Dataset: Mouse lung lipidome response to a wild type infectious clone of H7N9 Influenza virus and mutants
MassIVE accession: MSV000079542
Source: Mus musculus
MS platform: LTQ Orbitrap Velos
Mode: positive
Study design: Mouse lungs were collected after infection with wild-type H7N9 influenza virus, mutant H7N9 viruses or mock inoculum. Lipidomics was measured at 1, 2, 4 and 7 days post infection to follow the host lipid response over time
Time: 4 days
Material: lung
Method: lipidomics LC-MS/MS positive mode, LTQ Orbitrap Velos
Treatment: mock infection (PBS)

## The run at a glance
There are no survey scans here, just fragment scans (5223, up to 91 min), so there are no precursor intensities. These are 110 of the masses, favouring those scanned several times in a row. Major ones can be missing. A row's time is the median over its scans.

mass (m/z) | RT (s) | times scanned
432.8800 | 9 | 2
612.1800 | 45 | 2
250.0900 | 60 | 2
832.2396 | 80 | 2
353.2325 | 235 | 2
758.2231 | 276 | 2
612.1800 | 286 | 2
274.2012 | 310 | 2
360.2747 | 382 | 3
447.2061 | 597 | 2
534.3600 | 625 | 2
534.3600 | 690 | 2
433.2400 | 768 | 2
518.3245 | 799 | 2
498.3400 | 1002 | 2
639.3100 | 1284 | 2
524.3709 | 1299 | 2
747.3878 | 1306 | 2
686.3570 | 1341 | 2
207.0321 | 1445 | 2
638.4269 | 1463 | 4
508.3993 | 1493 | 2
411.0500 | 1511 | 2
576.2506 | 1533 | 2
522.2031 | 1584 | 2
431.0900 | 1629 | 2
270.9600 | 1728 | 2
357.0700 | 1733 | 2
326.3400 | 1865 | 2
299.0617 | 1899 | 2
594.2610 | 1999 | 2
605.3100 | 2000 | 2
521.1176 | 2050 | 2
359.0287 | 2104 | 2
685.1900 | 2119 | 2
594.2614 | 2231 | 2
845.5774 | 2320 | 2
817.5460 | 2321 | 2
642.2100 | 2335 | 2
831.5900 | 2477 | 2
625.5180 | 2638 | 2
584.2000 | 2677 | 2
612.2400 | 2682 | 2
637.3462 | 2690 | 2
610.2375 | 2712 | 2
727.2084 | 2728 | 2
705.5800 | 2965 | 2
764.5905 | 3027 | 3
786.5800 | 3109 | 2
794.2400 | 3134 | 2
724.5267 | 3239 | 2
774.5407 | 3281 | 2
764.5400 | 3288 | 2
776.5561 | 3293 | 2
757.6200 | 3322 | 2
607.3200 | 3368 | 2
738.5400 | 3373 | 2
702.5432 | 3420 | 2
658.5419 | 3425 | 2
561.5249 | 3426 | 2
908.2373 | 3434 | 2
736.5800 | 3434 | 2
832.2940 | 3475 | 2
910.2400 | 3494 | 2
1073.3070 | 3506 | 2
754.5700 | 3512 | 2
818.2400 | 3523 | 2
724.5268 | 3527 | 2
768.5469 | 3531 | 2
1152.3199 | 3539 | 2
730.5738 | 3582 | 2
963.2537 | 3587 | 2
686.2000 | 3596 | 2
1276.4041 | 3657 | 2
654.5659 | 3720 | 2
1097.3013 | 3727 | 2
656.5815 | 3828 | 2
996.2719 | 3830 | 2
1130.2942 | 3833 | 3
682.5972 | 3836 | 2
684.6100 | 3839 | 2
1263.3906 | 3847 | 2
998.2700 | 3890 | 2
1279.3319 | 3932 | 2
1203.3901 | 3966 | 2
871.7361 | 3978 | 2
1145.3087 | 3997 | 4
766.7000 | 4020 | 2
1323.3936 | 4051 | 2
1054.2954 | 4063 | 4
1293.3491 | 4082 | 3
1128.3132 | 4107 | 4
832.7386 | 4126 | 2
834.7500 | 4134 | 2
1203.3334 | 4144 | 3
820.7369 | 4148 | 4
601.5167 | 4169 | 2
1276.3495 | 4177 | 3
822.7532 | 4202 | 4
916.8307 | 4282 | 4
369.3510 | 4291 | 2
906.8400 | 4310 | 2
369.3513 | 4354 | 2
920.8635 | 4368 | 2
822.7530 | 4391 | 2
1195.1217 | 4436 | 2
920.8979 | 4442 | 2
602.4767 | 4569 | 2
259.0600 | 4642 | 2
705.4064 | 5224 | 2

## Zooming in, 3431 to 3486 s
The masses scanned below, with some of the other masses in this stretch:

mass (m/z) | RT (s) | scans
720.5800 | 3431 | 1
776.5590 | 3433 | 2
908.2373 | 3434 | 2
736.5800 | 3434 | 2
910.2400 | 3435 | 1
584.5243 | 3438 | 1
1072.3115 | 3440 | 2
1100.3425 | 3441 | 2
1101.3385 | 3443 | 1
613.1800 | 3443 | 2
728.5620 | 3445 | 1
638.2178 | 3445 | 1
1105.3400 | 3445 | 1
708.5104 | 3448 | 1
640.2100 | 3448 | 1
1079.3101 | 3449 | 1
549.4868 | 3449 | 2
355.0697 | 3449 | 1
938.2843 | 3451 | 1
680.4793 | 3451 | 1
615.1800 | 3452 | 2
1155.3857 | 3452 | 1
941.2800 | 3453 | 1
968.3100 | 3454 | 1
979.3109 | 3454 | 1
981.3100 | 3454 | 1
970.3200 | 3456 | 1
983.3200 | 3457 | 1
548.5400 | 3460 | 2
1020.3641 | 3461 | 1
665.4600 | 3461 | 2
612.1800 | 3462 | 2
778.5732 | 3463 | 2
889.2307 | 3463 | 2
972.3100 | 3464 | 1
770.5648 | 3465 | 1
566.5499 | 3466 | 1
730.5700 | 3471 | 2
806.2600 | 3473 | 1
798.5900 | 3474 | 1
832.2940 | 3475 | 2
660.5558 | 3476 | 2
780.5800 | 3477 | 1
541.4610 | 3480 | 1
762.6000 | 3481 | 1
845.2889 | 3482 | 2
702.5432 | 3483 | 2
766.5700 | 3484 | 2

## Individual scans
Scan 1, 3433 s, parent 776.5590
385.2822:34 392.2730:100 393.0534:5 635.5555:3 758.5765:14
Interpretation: Best ion formula, uncertain: C45H79NO7P+. This scan alone may not settle the call.

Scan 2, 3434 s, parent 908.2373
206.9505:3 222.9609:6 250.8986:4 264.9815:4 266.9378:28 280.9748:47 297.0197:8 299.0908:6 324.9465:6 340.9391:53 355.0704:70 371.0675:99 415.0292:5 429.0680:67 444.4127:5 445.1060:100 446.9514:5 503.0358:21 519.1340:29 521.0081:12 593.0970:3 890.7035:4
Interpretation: Likely siloxane background ion. This scan alone may not settle the call.

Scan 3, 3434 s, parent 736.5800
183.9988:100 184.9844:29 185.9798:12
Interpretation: Best ion formula, uncertain: C40H83NO8P+. This scan alone may not settle the call.

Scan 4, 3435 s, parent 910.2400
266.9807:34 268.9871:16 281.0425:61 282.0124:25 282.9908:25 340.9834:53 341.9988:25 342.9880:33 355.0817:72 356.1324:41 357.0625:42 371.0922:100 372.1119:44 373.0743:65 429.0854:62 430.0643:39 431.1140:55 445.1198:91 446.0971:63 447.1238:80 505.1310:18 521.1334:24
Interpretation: Likely siloxane background ion. This scan alone may not settle the call.

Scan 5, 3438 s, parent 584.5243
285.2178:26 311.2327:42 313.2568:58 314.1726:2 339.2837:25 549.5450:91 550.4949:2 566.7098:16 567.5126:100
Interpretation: Best ion formula, uncertain: C35H70NO5+. Much of the strong signal is not assigned to this ion.

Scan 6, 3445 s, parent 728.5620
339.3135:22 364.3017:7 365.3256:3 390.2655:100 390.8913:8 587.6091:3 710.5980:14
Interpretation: Best ion formula, uncertain: C41H79NO7P+. This scan alone may not settle the call.
Annotated peaks: 364.3017 C26H38N+; 390.2655 C23H36NO4+

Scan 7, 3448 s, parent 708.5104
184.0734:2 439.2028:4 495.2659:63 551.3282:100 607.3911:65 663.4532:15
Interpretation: Ranked ion formulas (unconfirmed): C44H71NO4P+, score 0.12. Precursor loses C2H7N to 663.4532.

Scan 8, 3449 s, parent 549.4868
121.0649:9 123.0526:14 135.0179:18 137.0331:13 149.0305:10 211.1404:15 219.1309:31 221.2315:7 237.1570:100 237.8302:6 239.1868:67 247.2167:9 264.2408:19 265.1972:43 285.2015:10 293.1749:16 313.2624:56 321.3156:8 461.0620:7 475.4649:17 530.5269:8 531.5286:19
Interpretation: Ion formula C35H65O4+; adduct and structure open. This scan alone may not settle the call.

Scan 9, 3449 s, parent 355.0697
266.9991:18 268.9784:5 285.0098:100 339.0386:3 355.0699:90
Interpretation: Likely siloxane background ion.

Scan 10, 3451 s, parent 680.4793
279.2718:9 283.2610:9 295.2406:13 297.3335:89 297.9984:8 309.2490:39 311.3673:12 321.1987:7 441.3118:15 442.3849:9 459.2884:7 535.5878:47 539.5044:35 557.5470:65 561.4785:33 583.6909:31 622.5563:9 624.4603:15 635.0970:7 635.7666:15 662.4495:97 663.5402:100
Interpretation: Best ion formula, uncertain: C42H67NO4P+. Another ion of the same compound would help confirm this. Much of the strong signal is not assigned to this ion.

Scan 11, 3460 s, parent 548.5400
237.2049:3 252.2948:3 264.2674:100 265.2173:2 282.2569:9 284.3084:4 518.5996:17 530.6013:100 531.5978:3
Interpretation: [M+H-H2O]+ of Cer 18:1;O2/18:0, C36H71NO3 (rule-based lipid annotation).

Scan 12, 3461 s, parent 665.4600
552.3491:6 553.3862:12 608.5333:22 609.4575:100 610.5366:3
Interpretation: Best ion formula, uncertain: C42H64O4P+. What was isolated is the M+2 isotope of that ion.

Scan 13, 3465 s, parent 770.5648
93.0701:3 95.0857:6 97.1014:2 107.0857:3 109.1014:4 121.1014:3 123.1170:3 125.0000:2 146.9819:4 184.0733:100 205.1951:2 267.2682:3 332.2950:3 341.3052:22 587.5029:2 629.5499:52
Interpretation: Ion formula C43H81NO8P+; adduct and structure open.
Annotated peaks: 95.0857 C7H11+; 109.1014 C8H13+; 184.0733 C5H15NO4P+; 341.3052 C21H41O3+; 629.5499 C41H73O4+

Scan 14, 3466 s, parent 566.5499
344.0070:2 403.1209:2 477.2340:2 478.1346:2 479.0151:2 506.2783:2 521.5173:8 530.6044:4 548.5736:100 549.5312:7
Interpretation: Best ion formula, uncertain: C36H72NO3+. This scan alone may not settle the call.

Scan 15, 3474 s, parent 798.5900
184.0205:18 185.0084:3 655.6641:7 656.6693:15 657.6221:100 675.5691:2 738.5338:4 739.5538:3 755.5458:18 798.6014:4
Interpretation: Best ion formula, uncertain: C45H83NO8P+. What was isolated is the M+2 isotope of that ion.

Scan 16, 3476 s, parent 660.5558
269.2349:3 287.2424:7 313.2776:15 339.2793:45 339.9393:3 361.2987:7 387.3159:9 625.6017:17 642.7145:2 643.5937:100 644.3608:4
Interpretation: Best ion formula, uncertain: C41H74NO5+. Much of the strong signal is not assigned to this ion.

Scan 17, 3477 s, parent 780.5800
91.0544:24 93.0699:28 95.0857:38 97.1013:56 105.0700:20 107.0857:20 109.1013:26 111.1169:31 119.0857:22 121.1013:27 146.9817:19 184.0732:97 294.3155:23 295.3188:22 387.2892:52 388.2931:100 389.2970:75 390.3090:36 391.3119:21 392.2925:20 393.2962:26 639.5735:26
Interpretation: Low-mass fragments fit 121.1013 C9H13+, 119.0857 C9H11+, 111.1169 C8H15+, 109.1013 C8H13+, 107.0857 C8H11+, 105.0700 C8H9+, 97.1013 C7H13+, 95.0857 C7H11+, 93.0699 C7H9+, 91.0544 C7H7+. Often a marker: 91.0544 (benzyl or tropylium); isomers are possible.

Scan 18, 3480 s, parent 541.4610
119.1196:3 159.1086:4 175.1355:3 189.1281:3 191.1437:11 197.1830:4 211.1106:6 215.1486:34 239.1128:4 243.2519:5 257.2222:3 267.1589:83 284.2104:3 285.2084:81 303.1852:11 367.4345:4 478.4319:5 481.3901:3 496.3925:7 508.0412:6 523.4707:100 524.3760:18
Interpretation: Ion formula C36H61O3+; adduct and structure open. This scan alone may not settle the call. Much of the strong signal is not assigned to this ion.

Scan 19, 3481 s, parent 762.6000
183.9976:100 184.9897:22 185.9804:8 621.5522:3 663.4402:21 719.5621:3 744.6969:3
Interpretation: Best ion formula, uncertain: C42H85NO8P+. Much of the strong signal is not assigned to this ion.

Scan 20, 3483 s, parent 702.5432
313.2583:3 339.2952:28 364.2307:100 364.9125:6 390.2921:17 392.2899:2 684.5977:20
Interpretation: Ion formula C39H77NO7P+; adduct and structure open. This scan alone may not settle the call.

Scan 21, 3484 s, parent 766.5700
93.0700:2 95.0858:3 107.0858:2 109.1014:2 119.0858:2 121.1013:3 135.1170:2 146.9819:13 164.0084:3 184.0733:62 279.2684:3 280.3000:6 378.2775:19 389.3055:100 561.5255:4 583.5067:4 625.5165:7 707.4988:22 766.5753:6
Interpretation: Ion formula C44H81NO7P+; adduct and structure open.
Annotated peaks: 184.0733 C5H15NO4P+; 280.3000 C19H38N+; 389.3055 C25H41O3+; 707.4988 C41H72O7P+ loss of C3H9N; 766.5753 precursor

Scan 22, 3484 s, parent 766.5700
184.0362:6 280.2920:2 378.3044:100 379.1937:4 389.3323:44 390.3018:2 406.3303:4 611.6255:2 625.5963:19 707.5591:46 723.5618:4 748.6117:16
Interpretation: Ion formula C44H81NO7P+; adduct and structure open. This scan alone may not settle the call.
Annotated peaks: 184.0362 C4H11NO5P+; 707.5591 C42H78NO5P+•

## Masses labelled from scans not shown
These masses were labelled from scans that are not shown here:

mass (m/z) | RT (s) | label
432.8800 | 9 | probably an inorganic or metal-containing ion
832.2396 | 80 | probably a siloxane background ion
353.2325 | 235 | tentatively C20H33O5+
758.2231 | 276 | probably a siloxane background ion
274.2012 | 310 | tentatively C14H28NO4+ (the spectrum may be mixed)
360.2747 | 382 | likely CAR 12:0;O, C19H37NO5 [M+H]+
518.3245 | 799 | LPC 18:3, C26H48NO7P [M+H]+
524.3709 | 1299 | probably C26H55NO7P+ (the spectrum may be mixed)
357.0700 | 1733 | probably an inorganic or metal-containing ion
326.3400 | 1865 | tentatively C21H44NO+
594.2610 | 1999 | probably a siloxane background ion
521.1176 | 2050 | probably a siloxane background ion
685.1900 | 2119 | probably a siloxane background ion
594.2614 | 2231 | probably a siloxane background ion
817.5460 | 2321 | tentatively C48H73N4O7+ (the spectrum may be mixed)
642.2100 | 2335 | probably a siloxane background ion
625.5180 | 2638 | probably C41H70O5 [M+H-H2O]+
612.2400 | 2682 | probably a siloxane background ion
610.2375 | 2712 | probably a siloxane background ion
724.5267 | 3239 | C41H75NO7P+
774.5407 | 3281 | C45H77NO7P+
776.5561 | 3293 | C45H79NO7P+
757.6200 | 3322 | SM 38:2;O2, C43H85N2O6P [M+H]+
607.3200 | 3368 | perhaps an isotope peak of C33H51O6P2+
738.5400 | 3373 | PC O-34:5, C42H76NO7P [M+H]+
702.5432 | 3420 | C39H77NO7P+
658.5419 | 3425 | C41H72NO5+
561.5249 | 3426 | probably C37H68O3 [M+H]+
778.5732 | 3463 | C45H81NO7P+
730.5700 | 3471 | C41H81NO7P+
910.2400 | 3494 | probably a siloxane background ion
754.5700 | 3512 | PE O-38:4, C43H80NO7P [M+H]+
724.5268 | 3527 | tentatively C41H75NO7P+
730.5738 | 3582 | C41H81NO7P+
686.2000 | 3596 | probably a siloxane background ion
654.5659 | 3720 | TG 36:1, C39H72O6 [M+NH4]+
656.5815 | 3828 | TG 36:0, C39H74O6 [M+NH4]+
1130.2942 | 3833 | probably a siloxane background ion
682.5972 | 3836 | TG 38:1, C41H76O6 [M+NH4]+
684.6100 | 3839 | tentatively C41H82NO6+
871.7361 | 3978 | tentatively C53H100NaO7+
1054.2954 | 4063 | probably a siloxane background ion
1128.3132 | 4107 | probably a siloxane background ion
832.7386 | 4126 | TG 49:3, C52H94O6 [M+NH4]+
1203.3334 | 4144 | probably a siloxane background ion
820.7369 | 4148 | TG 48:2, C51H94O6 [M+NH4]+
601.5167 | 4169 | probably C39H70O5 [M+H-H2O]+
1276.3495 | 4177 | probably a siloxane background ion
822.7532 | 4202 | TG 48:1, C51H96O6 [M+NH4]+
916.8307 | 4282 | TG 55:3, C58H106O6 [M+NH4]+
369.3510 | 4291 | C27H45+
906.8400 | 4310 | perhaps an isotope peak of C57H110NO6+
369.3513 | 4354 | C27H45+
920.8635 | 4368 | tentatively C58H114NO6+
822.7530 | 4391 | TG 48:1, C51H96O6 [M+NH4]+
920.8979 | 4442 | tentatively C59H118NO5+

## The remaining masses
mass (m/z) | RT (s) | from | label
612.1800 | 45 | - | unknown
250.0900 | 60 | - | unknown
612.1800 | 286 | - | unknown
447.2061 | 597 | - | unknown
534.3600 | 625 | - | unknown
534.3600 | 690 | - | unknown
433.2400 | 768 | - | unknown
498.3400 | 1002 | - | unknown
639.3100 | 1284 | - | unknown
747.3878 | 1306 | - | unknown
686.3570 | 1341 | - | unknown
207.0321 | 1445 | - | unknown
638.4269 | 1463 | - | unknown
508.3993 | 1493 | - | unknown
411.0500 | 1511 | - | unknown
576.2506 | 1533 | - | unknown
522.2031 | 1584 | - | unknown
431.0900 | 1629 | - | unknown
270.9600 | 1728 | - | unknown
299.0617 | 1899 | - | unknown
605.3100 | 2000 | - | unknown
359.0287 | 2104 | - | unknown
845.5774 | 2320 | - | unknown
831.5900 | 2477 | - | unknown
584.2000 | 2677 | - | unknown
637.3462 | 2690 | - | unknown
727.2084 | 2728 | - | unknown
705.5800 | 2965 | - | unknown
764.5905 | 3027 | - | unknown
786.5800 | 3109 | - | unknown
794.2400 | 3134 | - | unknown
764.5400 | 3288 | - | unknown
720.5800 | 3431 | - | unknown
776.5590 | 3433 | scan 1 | tentatively C45H79NO7P+
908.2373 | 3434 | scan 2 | probably a siloxane background ion
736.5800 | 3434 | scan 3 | tentatively C40H83NO8P+
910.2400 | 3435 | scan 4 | probably a siloxane background ion
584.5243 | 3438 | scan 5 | tentatively C35H70NO5+ (the spectrum may be mixed)
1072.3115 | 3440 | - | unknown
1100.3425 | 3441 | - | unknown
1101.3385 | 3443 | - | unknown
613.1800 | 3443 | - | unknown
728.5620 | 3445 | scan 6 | tentatively C41H79NO7P+
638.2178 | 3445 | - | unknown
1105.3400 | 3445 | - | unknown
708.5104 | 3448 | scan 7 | unknown
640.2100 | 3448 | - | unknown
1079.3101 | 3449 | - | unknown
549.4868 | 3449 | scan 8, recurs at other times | probably C35H65O4+ (perhaps background, or a peak's tail)
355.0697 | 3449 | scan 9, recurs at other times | probably a siloxane background ion (perhaps background, or a peak's tail)
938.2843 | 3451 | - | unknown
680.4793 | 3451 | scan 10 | tentatively C42H67NO4P+ (the spectrum may be mixed)
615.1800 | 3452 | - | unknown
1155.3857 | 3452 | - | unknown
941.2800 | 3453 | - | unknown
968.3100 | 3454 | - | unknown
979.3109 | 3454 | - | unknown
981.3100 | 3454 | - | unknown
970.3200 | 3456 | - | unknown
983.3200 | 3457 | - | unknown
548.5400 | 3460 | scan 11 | Cer 18:1;O2/18:0, C36H71NO3 [M+H-H2O]+
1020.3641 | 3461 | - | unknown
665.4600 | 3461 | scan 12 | perhaps an isotope peak of C42H64O4P+
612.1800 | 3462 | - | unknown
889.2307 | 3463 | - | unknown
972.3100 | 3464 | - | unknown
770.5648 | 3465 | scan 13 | C43H81NO8P+
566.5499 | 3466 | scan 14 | tentatively C36H72NO3+
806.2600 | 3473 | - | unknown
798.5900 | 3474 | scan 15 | perhaps an isotope peak of C45H83NO8P+
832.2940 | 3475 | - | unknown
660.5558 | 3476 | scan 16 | tentatively C41H74NO5+ (the spectrum may be mixed)
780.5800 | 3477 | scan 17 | unknown
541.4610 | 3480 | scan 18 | probably C36H61O3+ (the spectrum may be mixed)
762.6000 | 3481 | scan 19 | tentatively C42H85NO8P+ (the spectrum may be mixed)
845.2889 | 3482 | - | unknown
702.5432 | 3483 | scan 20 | probably C39H77NO7P+
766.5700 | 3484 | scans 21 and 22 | C44H81NO7P+
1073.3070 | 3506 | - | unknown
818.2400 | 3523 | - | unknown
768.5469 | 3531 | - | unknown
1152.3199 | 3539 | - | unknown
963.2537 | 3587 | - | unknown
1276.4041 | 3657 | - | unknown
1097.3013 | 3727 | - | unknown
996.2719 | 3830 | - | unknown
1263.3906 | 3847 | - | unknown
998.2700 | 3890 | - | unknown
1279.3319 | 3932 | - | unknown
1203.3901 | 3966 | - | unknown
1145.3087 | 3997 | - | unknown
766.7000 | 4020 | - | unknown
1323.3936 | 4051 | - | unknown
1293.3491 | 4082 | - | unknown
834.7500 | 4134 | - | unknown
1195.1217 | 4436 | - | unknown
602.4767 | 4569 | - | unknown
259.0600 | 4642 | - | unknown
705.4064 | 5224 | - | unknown